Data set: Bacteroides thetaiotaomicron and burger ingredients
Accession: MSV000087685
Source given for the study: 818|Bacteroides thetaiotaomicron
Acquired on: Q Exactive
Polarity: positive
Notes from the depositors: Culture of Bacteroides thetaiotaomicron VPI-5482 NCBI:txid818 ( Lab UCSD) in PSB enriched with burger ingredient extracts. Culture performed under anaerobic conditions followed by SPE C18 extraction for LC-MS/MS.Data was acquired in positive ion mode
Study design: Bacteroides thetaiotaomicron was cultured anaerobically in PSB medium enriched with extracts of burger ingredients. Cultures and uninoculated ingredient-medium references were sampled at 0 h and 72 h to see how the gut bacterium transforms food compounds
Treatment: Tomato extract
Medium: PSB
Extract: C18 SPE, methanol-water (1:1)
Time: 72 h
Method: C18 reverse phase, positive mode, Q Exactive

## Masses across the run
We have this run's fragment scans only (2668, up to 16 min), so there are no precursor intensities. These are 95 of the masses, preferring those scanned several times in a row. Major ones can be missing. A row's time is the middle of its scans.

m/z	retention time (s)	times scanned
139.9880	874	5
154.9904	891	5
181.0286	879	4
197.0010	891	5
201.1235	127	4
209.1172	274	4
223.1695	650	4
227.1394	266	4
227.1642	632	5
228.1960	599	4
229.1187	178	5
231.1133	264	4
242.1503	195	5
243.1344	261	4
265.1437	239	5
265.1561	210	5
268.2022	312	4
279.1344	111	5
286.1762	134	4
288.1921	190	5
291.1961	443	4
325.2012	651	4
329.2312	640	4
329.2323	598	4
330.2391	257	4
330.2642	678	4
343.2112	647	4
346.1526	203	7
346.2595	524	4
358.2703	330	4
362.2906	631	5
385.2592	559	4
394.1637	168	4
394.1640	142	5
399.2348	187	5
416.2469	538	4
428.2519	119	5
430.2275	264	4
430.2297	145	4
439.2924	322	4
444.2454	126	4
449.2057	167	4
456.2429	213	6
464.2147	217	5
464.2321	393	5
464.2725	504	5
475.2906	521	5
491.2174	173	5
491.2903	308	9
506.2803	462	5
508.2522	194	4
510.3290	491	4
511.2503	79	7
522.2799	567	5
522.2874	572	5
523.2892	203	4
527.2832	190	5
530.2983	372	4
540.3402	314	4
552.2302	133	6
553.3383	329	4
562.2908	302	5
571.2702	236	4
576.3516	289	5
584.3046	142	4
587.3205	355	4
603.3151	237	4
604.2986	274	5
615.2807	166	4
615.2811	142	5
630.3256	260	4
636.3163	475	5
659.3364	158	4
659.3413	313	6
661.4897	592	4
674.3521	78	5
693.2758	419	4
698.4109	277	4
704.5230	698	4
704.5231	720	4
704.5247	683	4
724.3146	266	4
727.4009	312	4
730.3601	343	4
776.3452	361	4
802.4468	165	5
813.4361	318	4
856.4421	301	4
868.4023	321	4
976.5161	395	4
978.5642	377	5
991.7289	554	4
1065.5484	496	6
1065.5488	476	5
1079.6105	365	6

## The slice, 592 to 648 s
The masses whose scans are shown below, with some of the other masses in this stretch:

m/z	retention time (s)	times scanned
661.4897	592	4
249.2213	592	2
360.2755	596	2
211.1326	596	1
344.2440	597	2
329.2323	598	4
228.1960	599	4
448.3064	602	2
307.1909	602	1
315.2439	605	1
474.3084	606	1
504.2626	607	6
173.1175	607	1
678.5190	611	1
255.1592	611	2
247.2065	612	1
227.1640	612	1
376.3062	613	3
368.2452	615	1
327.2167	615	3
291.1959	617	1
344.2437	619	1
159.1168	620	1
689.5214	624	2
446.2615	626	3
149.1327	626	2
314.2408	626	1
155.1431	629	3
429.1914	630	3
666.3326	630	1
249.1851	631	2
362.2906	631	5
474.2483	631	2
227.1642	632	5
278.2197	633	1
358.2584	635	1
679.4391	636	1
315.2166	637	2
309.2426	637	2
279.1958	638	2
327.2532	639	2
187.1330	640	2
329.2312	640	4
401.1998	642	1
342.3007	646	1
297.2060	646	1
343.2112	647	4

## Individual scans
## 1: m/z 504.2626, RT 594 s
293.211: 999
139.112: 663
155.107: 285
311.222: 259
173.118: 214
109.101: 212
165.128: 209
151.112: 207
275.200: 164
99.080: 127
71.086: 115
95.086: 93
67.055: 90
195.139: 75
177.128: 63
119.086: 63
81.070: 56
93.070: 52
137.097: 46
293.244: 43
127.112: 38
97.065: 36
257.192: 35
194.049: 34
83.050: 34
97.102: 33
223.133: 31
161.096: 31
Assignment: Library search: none. Ranked ion formulas (unconfirmed): C24H42NO8S+ 0.51. If C24H42NO8S+: fragments: 311.222 C18H31O4+, 293.211 C18H29O3+, 275.200 C18H27O2+, 195.139 C12H19O2+, 177.128 C12H17O+, 173.118 C9H17O3+, 165.128 C11H17O+, 155.107 C9H15O2+, 151.112 C10H15O+, 139.112 C9H15O+, 137.097 C9H13O+, 119.086 C9H11+, 109.101 C8H13+, 99.080 C6H11O+, 95.086 C7H11+, 93.070 C7H9+, 81.070 C6H9+, 71.086 C5H11+, 67.055 C5H7+.

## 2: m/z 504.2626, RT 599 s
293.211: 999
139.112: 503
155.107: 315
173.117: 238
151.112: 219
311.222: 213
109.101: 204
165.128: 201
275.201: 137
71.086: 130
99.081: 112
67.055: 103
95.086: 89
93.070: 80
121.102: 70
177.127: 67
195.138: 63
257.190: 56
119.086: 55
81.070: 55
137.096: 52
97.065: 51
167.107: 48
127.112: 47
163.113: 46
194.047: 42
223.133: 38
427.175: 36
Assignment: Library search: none. Ranked ion formulas (unconfirmed): C24H42NO8S+ 0.82. If C24H42NO8S+: assigned product ions: 311.222 C18H31O4+, 293.211 C18H29O3+, 275.201 C18H27O2+, 257.190 C18H25O+, 195.138 C12H19O2+, 177.127 C12H17O+, 173.117 C9H17O3+, 167.107 C10H15O2+, 165.128 C11H17O+, 163.113 C11H15O+, 155.107 C9H15O2+, 151.112 C10H15O+, 139.112 C9H15O+, 137.096 C9H13O+, 127.112 C8H15O+, 121.102 C9H13+, 119.086 C9H11+, 109.101 C8H13+, 99.081 C6H11O+, 97.065 C6H9O+, 95.086 C7H11+, 93.070 C7H9+, 81.070 C6H9+, 71.086 C5H11+, 67.055 C5H7+.

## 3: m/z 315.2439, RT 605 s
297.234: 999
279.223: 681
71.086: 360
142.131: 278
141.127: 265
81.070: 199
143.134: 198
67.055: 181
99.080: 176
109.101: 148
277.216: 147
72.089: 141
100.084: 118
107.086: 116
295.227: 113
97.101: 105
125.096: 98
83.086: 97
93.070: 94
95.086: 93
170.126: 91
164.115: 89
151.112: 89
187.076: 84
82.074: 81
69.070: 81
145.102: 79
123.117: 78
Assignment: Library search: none. Formula: undetermined. Neutral losses: H2O to 297.234, 2 H2O to 279.223. Fragments with one fitting formula: 151.112 C10H15O+, 145.102 C11H13+, 141.127 C9H17O+, 125.096 C8H13O+, 123.117 C9H15+, 109.101 C8H13+, 107.086 C8H11+, 99.080 C6H11O+, 97.101 C7H13+, 95.086 C7H11+, 93.070 C7H9+, 83.086 C6H11+, 81.070 C6H9+, 71.086 C5H11+, 69.070 C5H9+, 67.055 C5H7+.

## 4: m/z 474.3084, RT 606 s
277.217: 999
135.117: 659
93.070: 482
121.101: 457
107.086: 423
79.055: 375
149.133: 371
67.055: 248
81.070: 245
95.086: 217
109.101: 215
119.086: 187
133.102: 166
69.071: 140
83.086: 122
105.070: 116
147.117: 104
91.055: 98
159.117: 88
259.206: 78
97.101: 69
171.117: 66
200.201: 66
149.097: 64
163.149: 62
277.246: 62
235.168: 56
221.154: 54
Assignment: C24H44NO8+; most likely C24H40O8 as [M+NH4]+. No structure assigned.
Fragment ions:
- 277.217 = C18H29O2+ (loss of C6H15NO6)
- 259.206 = C18H27O+
- 221.154 = C14H21O2+
- 200.201 = C12H26NO+
- 171.117 = C13H15+
- 163.149 = C12H19+
- 159.117 = C12H15+
- 149.133 = C11H17+
- 149.097 = C10H13O+
- 147.117 = C11H15+
- 135.117 = C10H15+
- 133.102 = C10H13+
- 121.101 = C9H13+
- 119.086 = C9H11+
- 109.101 = C8H13+
- 107.086 = C8H11+
- 105.070 = C8H9+
- 97.101 = C7H13+
- 95.086 = C7H11+
- 93.070 = C7H9+
- 91.055 = C7H7+
- 83.086 = C6H11+
- 81.070 = C6H9+
- 79.055 = C6H7+
- 69.071 = C5H9+
- 67.055 = C5H7+

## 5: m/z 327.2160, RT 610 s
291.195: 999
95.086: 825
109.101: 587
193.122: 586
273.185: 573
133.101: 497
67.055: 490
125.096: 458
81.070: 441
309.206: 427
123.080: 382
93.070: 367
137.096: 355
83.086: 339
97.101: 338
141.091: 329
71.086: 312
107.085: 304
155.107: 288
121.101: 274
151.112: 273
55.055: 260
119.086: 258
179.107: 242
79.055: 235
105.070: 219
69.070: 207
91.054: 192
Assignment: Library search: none. Formula: undetermined. Neutral losses: H2O to 309.206, 2 H2O to 291.195, 3 H2O to 273.185. Fragments with one fitting formula: 155.107 C9H15O2+, 151.112 C10H15O+, 137.096 C9H13O+, 133.101 C10H13+, 125.096 C8H13O+, 123.080 C8H11O+, 121.101 C9H13+, 119.086 C9H11+, 109.101 C8H13+, 107.085 C8H11+, 105.070 C8H9+, 97.101 C7H13+, 95.086 C7H11+, 93.070 C7H9+, 91.054 C7H7+, 83.086 C6H11+, 81.070 C6H9+, 79.055 C6H7+, 71.086 C5H11+, 69.070 C5H9+, 67.055 C5H7+, 55.055 C4H7+. Commonly read as 91.054 (benzyl or tropylium), though other structures fit.

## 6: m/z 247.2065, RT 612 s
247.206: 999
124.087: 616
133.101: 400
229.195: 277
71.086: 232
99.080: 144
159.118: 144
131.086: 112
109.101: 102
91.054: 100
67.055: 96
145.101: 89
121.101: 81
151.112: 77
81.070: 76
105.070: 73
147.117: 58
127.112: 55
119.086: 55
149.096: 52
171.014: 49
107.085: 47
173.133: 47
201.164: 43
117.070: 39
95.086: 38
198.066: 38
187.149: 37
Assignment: Ion formula C17H27O+; adduct and structure open.
Fragment ions:
- 247.206 = C17H27O+ (precursor)
- 229.195 = C17H25+ (loss of H2O)
- 201.164 = C15H21+ (loss of C2H6O)
- 187.149 = C14H19+ (loss of C3H8O)
- 173.133 = C13H17+ (loss of C4H10O)
- 159.118 = C12H15+ (loss of C5H12O)
- 151.112 = C10H15O+ (loss of C7H12)
- 149.096 = C10H13O+ (loss of C7H14)
- 147.117 = C11H15+ (loss of C6H12O)
- 145.101 = C11H13+ (loss of C6H14O)
- 133.101 = C10H13+ (loss of C7H14O)
- 131.086 = C10H11+ (loss of C7H16O)
- 127.112 = C8H15O+ (loss of C9H12)
- 121.101 = C9H13+ (loss of C8H14O)
- 119.086 = C9H11+ (loss of C8H16O)
- 117.070 = C9H9+ (loss of C8H18O)
- 109.101 = C8H13+ (loss of C9H14O)
- 107.085 = C8H11+ (loss of C9H16O)
- 105.070 = C8H9+ (loss of C9H18O)
- 99.080 = C6H11O+ (loss of C11H16)
- 95.086 = C7H11+ (loss of C10H16O)
- 91.054 = C7H7+ (loss of C10H20O)
- 81.070 = C6H9+ (loss of C11H18O)
- 71.086 = C5H11+ (loss of C12H16O)
- 67.055 = C5H7+ (loss of C12H20O)

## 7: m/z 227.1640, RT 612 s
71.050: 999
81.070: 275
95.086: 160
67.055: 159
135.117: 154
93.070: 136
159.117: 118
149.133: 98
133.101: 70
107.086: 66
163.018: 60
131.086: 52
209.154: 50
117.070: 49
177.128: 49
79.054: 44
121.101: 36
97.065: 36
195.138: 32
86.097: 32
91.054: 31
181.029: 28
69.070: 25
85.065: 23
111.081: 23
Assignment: Ion formula C13H23O3+; adduct and structure open. Class: Fatty Acyls.
Fragment ions:
- 209.154 = C13H21O2+ (loss of H2O)
- 177.128 = C12H17O+
- 159.117 = C12H15+
- 149.133 = C11H17+ (loss of C2H6O3)
- 135.117 = C10H15+ (loss of C3H8O3)
- 133.101 = C10H13+
- 131.086 = C10H11+
- 117.070 = C9H9+
- 107.086 = C8H11+ (loss of C5H12O3)
- 95.086 = C7H11+ (loss of C6H12O3)
- 93.070 = C7H9+ (loss of C6H14O3)
- 81.070 = C6H9+ (loss of C7H14O3)
- 79.054 = C6H7+ (loss of C7H16O3)
- 71.050 = C4H7O+ (loss of C9H16O2)
- 67.055 = C5H7+ (loss of C8H16O3)

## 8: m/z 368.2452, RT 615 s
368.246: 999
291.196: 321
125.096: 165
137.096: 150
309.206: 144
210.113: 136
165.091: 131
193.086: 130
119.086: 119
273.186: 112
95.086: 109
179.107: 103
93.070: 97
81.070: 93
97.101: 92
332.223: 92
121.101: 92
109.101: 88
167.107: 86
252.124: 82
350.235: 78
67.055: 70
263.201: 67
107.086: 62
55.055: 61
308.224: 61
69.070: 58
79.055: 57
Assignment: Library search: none. Formula: undetermined. Neutral losses: H2O to 350.235, 2 H2O to 332.223, C2H4O2 to 308.224. Fragments with one fitting formula: 167.107 C10H15O2+, 165.091 C10H13O2+, 137.096 C9H13O+, 125.096 C8H13O+, 121.101 C9H13+, 119.086 C9H11+, 109.101 C8H13+, 107.086 C8H11+, 97.101 C7H13+, 95.086 C7H11+, 93.070 C7H9+, 81.070 C6H9+, 79.055 C6H7+, 69.070 C5H9+, 67.055 C5H7+, 55.055 C4H7+.

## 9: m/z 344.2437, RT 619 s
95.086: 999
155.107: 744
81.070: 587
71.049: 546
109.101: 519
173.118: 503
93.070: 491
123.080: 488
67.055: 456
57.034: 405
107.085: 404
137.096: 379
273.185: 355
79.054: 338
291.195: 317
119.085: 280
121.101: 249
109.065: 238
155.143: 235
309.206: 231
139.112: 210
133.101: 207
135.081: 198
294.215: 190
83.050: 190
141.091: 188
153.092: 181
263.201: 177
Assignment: Ion formula C18H34NO5+; adduct and structure open.
Fragment ions:
- 309.206 = C18H29O4+ (loss of H2O + NH3)
- 291.195 = C18H27O3+ (loss of 2 H2O + NH3)
- 273.185 = C18H25O2+
- 263.201 = C17H27O2+
- 173.118 = C9H17O3+ (loss of C9H17NO2)
- 155.143 = C10H19O+ (loss of C8H15NO4)
- 155.107 = C9H15O2+ (loss of C9H19NO3)
- 153.092 = C9H13O2+ (loss of C9H21NO3)
- 141.091 = C8H13O2+
- 139.112 = C9H15O+
- 137.096 = C9H13O+
- 135.081 = C9H11O+
- 133.101 = C10H13+
- 123.080 = C8H11O+
- 121.101 = C9H13+
- 119.085 = C9H11+
- 109.101 = C8H13+
- 109.065 = C7H9O+
- 107.085 = C8H11+
- 95.086 = C7H11+
- 93.070 = C7H9+
- 83.050 = C5H7O+
- 81.070 = C6H9+
- 79.054 = C6H7+
- 71.049 = C4H7O+
- 67.055 = C5H7+
- 57.034 = C3H5O+

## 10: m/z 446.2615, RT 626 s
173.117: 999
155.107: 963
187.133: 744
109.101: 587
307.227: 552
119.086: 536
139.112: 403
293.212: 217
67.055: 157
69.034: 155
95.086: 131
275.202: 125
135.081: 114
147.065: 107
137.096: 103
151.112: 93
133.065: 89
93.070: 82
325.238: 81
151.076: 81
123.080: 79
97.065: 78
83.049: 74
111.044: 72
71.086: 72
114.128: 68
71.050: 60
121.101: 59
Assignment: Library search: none. Formula: undetermined. Fragments with one fitting formula: 173.117 C9H17O3+, 155.107 C9H15O2+, 151.112 C10H15O+, 151.076 C9H11O2+, 139.112 C9H15O+, 137.096 C9H13O+, 135.081 C9H11O+, 123.080 C8H11O+, 121.101 C9H13+, 119.086 C9H11+, 114.128 C7H16N+, 111.044 C6H7O2+, 109.101 C8H13+, 97.065 C6H9O+, 95.086 C7H11+, 93.070 C7H9+, 83.049 C5H7O+, 71.086 C5H11+, 71.050 C4H7O+, 69.034 C4H5O+, 67.055 C5H7+.

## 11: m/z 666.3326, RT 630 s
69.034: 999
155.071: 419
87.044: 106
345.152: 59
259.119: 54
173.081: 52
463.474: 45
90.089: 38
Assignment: C30H52NO15+; most likely C30H48O15 as [M+NH4]+. No structure assigned. Class: Carboxylic acids and derivatives.
Fragment ions:
- 173.081 = C8H13O4+
- 155.071 = C8H11O3+
- 87.044 = C4H7O2+
- 69.034 = C4H5O+
Structure candidates for C30H48O15 [M+NH4]+, most likely first:
- CCOC(=O)CC(C)OC(=O)CC(C)OC(=O)CC(C)OC(=O)CC(C)OC(=O)CC(C)OC(=O)CC(C)OC(=O)CC(C)O (in silico): 0.17
- none of these: 0.83

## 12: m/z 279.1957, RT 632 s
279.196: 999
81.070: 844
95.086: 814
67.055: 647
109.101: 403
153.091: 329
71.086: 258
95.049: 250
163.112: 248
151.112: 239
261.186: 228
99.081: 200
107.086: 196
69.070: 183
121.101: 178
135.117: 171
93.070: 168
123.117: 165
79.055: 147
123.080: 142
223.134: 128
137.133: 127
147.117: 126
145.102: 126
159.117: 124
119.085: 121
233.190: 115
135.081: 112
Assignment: Level 3: related to FA 18:3;O, with -CH4 (-16.0313 Da). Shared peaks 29, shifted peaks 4. That gives C17H26O3 ([M+H]+). The scaffold is a hypothesis.
Fragment ions:
- 279.196 = C17H27O3+ (precursor)
- 261.186 = C17H25O2+ (loss of H2O)
- 163.112 = C11H15O+ (loss of C6H12O2)
- 159.117 = C12H15+ (loss of C5H12O3)
- 151.112 = C10H15O+ (loss of C7H12O2)
- 147.117 = C11H15+ (loss of C6H12O3)
- 145.102 = C11H13+ (loss of C6H14O3)
- 135.117 = C10H15+ (loss of C7H12O3)
- 135.081 = C9H11O+ (loss of C8H16O2)
- 123.117 = C9H15+ (loss of C8H12O3)
- 123.080 = C8H11O+ (loss of C9H16O2)
- 121.101 = C9H13+ (loss of C8H14O3)
- 119.085 = C9H11+ (loss of C8H16O3)
- 109.101 = C8H13+ (loss of C9H14O3)
- 107.086 = C8H11+ (loss of C9H16O3)
- 99.081 = C6H11O+ (loss of C11H16O2)
- 95.086 = C7H11+ (loss of C10H16O3)
- 95.049 = C6H7O+ (loss of C11H20O2)
- 93.070 = C7H9+ (loss of C10H18O3)
- 81.070 = C6H9+ (loss of C11H18O3)
- 79.055 = C6H7+
- 71.086 = C5H11+
- 69.070 = C5H9+
- 67.055 = C5H7+

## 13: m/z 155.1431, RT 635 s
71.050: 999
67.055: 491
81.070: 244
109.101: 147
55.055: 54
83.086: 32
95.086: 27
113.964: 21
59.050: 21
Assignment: Ion formula C10H19O+; adduct and structure open.
Fragment ions:
- 109.101 = C8H13+ (loss of C2H6O)
- 81.070 = C6H9+ (loss of C4H10O)
- 71.050 = C4H7O+ (loss of C6H12)
- 67.055 = C5H7+ (loss of C5H12O)
- 55.055 = C4H7+ (loss of C6H12O)

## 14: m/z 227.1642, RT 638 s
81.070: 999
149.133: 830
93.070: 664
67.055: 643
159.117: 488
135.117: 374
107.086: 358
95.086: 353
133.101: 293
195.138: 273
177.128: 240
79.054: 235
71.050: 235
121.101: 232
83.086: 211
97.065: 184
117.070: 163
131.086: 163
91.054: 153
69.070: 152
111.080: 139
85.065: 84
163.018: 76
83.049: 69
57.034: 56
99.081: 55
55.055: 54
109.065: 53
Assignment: Ion formula C13H23O3+; adduct and structure open. Class: Fatty Acyls.
Fragment ions:
- 195.138 = C12H19O2+ (loss of CH4O)
- 177.128 = C12H17O+
- 159.117 = C12H15+
- 149.133 = C11H17+ (loss of C2H6O3)
- 135.117 = C10H15+ (loss of C3H8O3)
- 133.101 = C10H13+
- 131.086 = C10H11+
- 121.101 = C9H13+ (loss of C4H10O3)
- 117.070 = C9H9+
- 111.080 = C7H11O+ (loss of C6H12O2)
- 109.065 = C7H9O+ (loss of C6H14O2)
- 107.086 = C8H11+ (loss of C5H12O3)
- 99.081 = C6H11O+ (loss of C7H12O2)
- 97.065 = C6H9O+ (loss of C7H14O2)
- 95.086 = C7H11+ (loss of C6H12O3)
- 93.070 = C7H9+ (loss of C6H14O3)
- 91.054 = C7H7+
- 85.065 = C5H9O+ (loss of C8H14O2)
- 83.086 = C6H11+ (loss of C7H12O3)
- 83.049 = C5H7O+ (loss of C8H16O2)
- 81.070 = C6H9+ (loss of C7H14O3)
- 79.054 = C6H7+ (loss of C7H16O3)
- 71.050 = C4H7O+ (loss of C9H16O2)
- 69.070 = C5H9+ (loss of C8H14O3)
- 67.055 = C5H7+ (loss of C8H16O3)
- 57.034 = C3H5O+ (loss of C10H18O2)
- 55.055 = C4H7+ (loss of C9H16O3)

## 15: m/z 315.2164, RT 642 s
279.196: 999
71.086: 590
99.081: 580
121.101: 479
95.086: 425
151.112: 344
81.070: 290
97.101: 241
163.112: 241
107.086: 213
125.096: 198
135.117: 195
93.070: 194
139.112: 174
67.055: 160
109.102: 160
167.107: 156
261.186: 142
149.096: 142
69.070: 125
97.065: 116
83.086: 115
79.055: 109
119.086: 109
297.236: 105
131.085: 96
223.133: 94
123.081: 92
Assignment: C17H31O5+; most likely C17H30O5 as [M+H]+. No structure assigned.
Fragment ions:
- 279.196 = C17H27O3+ (loss of 2 H2O)
- 261.186 = C17H25O2+ (loss of 3 H2O)
- 167.107 = C10H15O2+ (loss of C7H16O3)
- 163.112 = C11H15O+
- 151.112 = C10H15O+ (loss of C7H16O4)
- 149.096 = C10H13O+
- 139.112 = C9H15O+ (loss of C8H16O4)
- 135.117 = C10H15+ (loss of C7H16O5)
- 131.085 = C10H11+
- 125.096 = C8H13O+ (loss of C9H18O4)
- 123.081 = C8H11O+ (loss of C9H20O4)
- 121.101 = C9H13+ (loss of C8H18O5)
- 119.086 = C9H11+
- 109.102 = C8H13+
- 107.086 = C8H11+
- 99.081 = C6H11O+
- 97.101 = C7H13+
- 97.065 = C6H9O+
- 95.086 = C7H11+
- 93.070 = C7H9+
- 83.086 = C6H11+
- 81.070 = C6H9+
- 79.055 = C6H7+
- 71.086 = C5H11+
- 69.070 = C5H9+
- 67.055 = C5H7+

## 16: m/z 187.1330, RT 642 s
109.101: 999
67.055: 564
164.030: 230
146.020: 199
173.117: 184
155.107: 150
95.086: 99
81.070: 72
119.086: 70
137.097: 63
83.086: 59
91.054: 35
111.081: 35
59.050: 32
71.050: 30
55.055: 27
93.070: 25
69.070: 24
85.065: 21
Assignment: C10H19O3+; most likely C10H18O3 as [M+H]+. No structure assigned.
Fragment ions:
- 173.117 = C9H17O3+ (loss of CH2)
- 155.107 = C9H15O2+ (loss of CH4O)
- 137.097 = C9H13O+
- 119.086 = C9H11+
- 109.101 = C8H13+ (loss of C2H6O3)
- 95.086 = C7H11+ (loss of C3H8O3)
- 83.086 = C6H11+ (loss of C4H8O3)
- 81.070 = C6H9+ (loss of C4H10O3)
- 67.055 = C5H7+ (loss of C5H12O3)
Structure candidates for C10H18O3 [M+H]+, most likely first:
- Methyl 9-oxononanoate, COC(=O)CCCCCCCC=O: 0.33
- none of these: 0.67

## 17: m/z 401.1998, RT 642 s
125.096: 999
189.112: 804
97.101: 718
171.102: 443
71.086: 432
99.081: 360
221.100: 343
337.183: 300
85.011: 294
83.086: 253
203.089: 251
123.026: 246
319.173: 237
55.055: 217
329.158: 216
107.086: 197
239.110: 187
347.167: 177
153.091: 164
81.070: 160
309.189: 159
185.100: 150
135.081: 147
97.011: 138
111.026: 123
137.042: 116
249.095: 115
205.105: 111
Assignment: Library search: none. Ranked ion formulas (unconfirmed): C20H33O6S+ 0.82. If C20H33O6S+: fragments: 347.167 C20H27O3S+, 337.183 C19H29O3S+, 329.158 C20H25O2S+, 319.173 C19H27O2S+, 309.189 C18H29O2S+, 239.110 C13H19O2S+, 221.100 C13H17OS+, 205.105 C13H17S+, 203.089 C13H15S+, 189.112 C9H17O4+, 185.100 C10H17OS+, 171.102 C9H15O3+, 153.091 C9H13O2+, 137.042 C8H9S+, 135.081 C9H11O+, 125.096 C8H13O+, 123.026 C7H7S+, 111.026 C6H7S+, 107.086 C8H11+, 99.081 C6H11O+, 97.101 C7H13+, 97.011 C5H5S+, 85.011 C4H5S+, 83.086 C6H11+, 81.070 C6H9+, 71.086 C5H11+, 55.055 C4H7+. Neutral losses: 3 H2O to 347.167, CH2O2 + H2O to 337.183.

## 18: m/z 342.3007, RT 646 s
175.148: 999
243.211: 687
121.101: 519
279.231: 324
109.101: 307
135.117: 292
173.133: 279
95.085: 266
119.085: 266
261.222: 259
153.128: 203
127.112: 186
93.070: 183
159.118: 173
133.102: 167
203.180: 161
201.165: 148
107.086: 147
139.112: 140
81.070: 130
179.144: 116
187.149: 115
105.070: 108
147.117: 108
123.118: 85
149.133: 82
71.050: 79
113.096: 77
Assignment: Ion formula probably C20H40NO3+.
Fragment ions:
- 279.231 = C18H31O2+
- 261.222 = C18H29O+
- 243.211 = C18H27+
- 187.149 = C14H19+
- 179.144 = C12H19O+
- 175.148 = C13H19+
- 173.133 = C13H17+
- 153.128 = C10H17O+ (loss of C10H23NO2)
- 149.133 = C11H17+
- 147.117 = C11H15+
- 139.112 = C9H15O+
- 135.117 = C10H15+
- 133.102 = C10H13+
- 127.112 = C8H15O+
- 123.118 = C9H15+
- 121.101 = C9H13+
- 119.085 = C9H11+
- 113.096 = C7H13O+
- 109.101 = C8H13+
- 107.086 = C8H11+
- 105.070 = C8H9+
- 95.085 = C7H11+
- 93.070 = C7H9+
- 81.070 = C6H9+
- 71.050 = C4H7O+

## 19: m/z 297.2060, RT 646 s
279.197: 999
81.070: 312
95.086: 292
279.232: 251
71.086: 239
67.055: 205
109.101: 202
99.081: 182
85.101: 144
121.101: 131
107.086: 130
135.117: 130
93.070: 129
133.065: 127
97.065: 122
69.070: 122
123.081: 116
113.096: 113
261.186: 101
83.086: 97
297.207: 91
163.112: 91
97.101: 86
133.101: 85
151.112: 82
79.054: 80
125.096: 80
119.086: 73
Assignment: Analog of FA 18:3;O; mass difference +1.9793, +O -CH2. 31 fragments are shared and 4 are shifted. Likely C17H28O4, observed as [M+H]+. The formula is firmer than the structure.
Fragment ions:
- 297.207 = C17H29O4+ (precursor)
- 279.197 = C17H27O3+ (loss of H2O)
- 163.112 = C11H15O+ (loss of C6H14O3)
- 151.112 = C10H15O+ (loss of C7H14O3)
- 135.117 = C10H15+ (loss of C7H14O4)
- 133.101 = C10H13+ (loss of C7H16O4)
- 133.065 = C9H9O+
- 125.096 = C8H13O+ (loss of C9H16O3)
- 123.081 = C8H11O+ (loss of C9H18O3)
- 121.101 = C9H13+ (loss of C8H16O4)
- 119.086 = C9H11+ (loss of C8H18O4)
- 113.096 = C7H13O+ (loss of C10H16O3)
- 109.101 = C8H13+ (loss of C9H16O4)
- 107.086 = C8H11+ (loss of C9H18O4)
- 99.081 = C6H11O+ (loss of C11H18O3)
- 97.101 = C7H13+
- 97.065 = C6H9O+
- 95.086 = C7H11+
- 93.070 = C7H9+
- 85.101 = C6H13+
- 83.086 = C6H11+
- 81.070 = C6H9+
- 79.054 = C6H7+
- 71.086 = C5H11+
- 69.070 = C5H9+
- 67.055 = C5H7+

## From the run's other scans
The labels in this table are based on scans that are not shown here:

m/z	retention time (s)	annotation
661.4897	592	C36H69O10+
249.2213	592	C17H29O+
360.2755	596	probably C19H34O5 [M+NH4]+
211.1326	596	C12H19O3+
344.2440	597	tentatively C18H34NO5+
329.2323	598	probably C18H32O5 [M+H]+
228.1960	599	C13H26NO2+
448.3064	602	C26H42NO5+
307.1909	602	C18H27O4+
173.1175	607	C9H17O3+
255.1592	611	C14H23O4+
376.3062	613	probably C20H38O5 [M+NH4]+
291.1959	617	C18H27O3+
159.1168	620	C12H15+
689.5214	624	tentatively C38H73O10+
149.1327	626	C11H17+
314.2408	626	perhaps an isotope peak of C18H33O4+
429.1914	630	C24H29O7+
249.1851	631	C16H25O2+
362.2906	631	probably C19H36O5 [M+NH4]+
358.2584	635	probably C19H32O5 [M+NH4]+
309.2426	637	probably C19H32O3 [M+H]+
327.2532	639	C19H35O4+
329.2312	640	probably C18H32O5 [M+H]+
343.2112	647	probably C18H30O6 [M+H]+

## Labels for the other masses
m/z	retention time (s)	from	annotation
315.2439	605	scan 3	no label
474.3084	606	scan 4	probably C24H40O8 [M+NH4]+
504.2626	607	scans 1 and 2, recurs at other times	no label (perhaps background, or a peak's tail)
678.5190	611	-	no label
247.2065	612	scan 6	C17H27O+
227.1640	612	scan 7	C13H23O3+
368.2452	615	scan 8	no label
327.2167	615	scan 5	no label
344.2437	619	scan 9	C18H34NO5+
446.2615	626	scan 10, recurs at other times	no label (perhaps background, or a peak's tail)
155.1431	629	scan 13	C10H19O+
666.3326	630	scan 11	probably C30H48O15 [M+NH4]+
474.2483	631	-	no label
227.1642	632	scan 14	C13H23O3+
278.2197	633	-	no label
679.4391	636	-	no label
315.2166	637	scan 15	probably C17H30O5 [M+H]+
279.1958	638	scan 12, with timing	probably [M+H-2H2O]+ of the molecule that gives 315.2166 (C17H30O5)
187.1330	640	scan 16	probably C10H18O3 [M+H]+
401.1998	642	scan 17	no label
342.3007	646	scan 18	tentatively C20H40NO3+
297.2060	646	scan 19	probably C17H28O4 [M+H]+

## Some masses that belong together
- At 637 s, 2 masses probably come from one molecule, C17H30O5: 315.2166 [M+H]+ and 279.1958 [M+H-2H2O]+.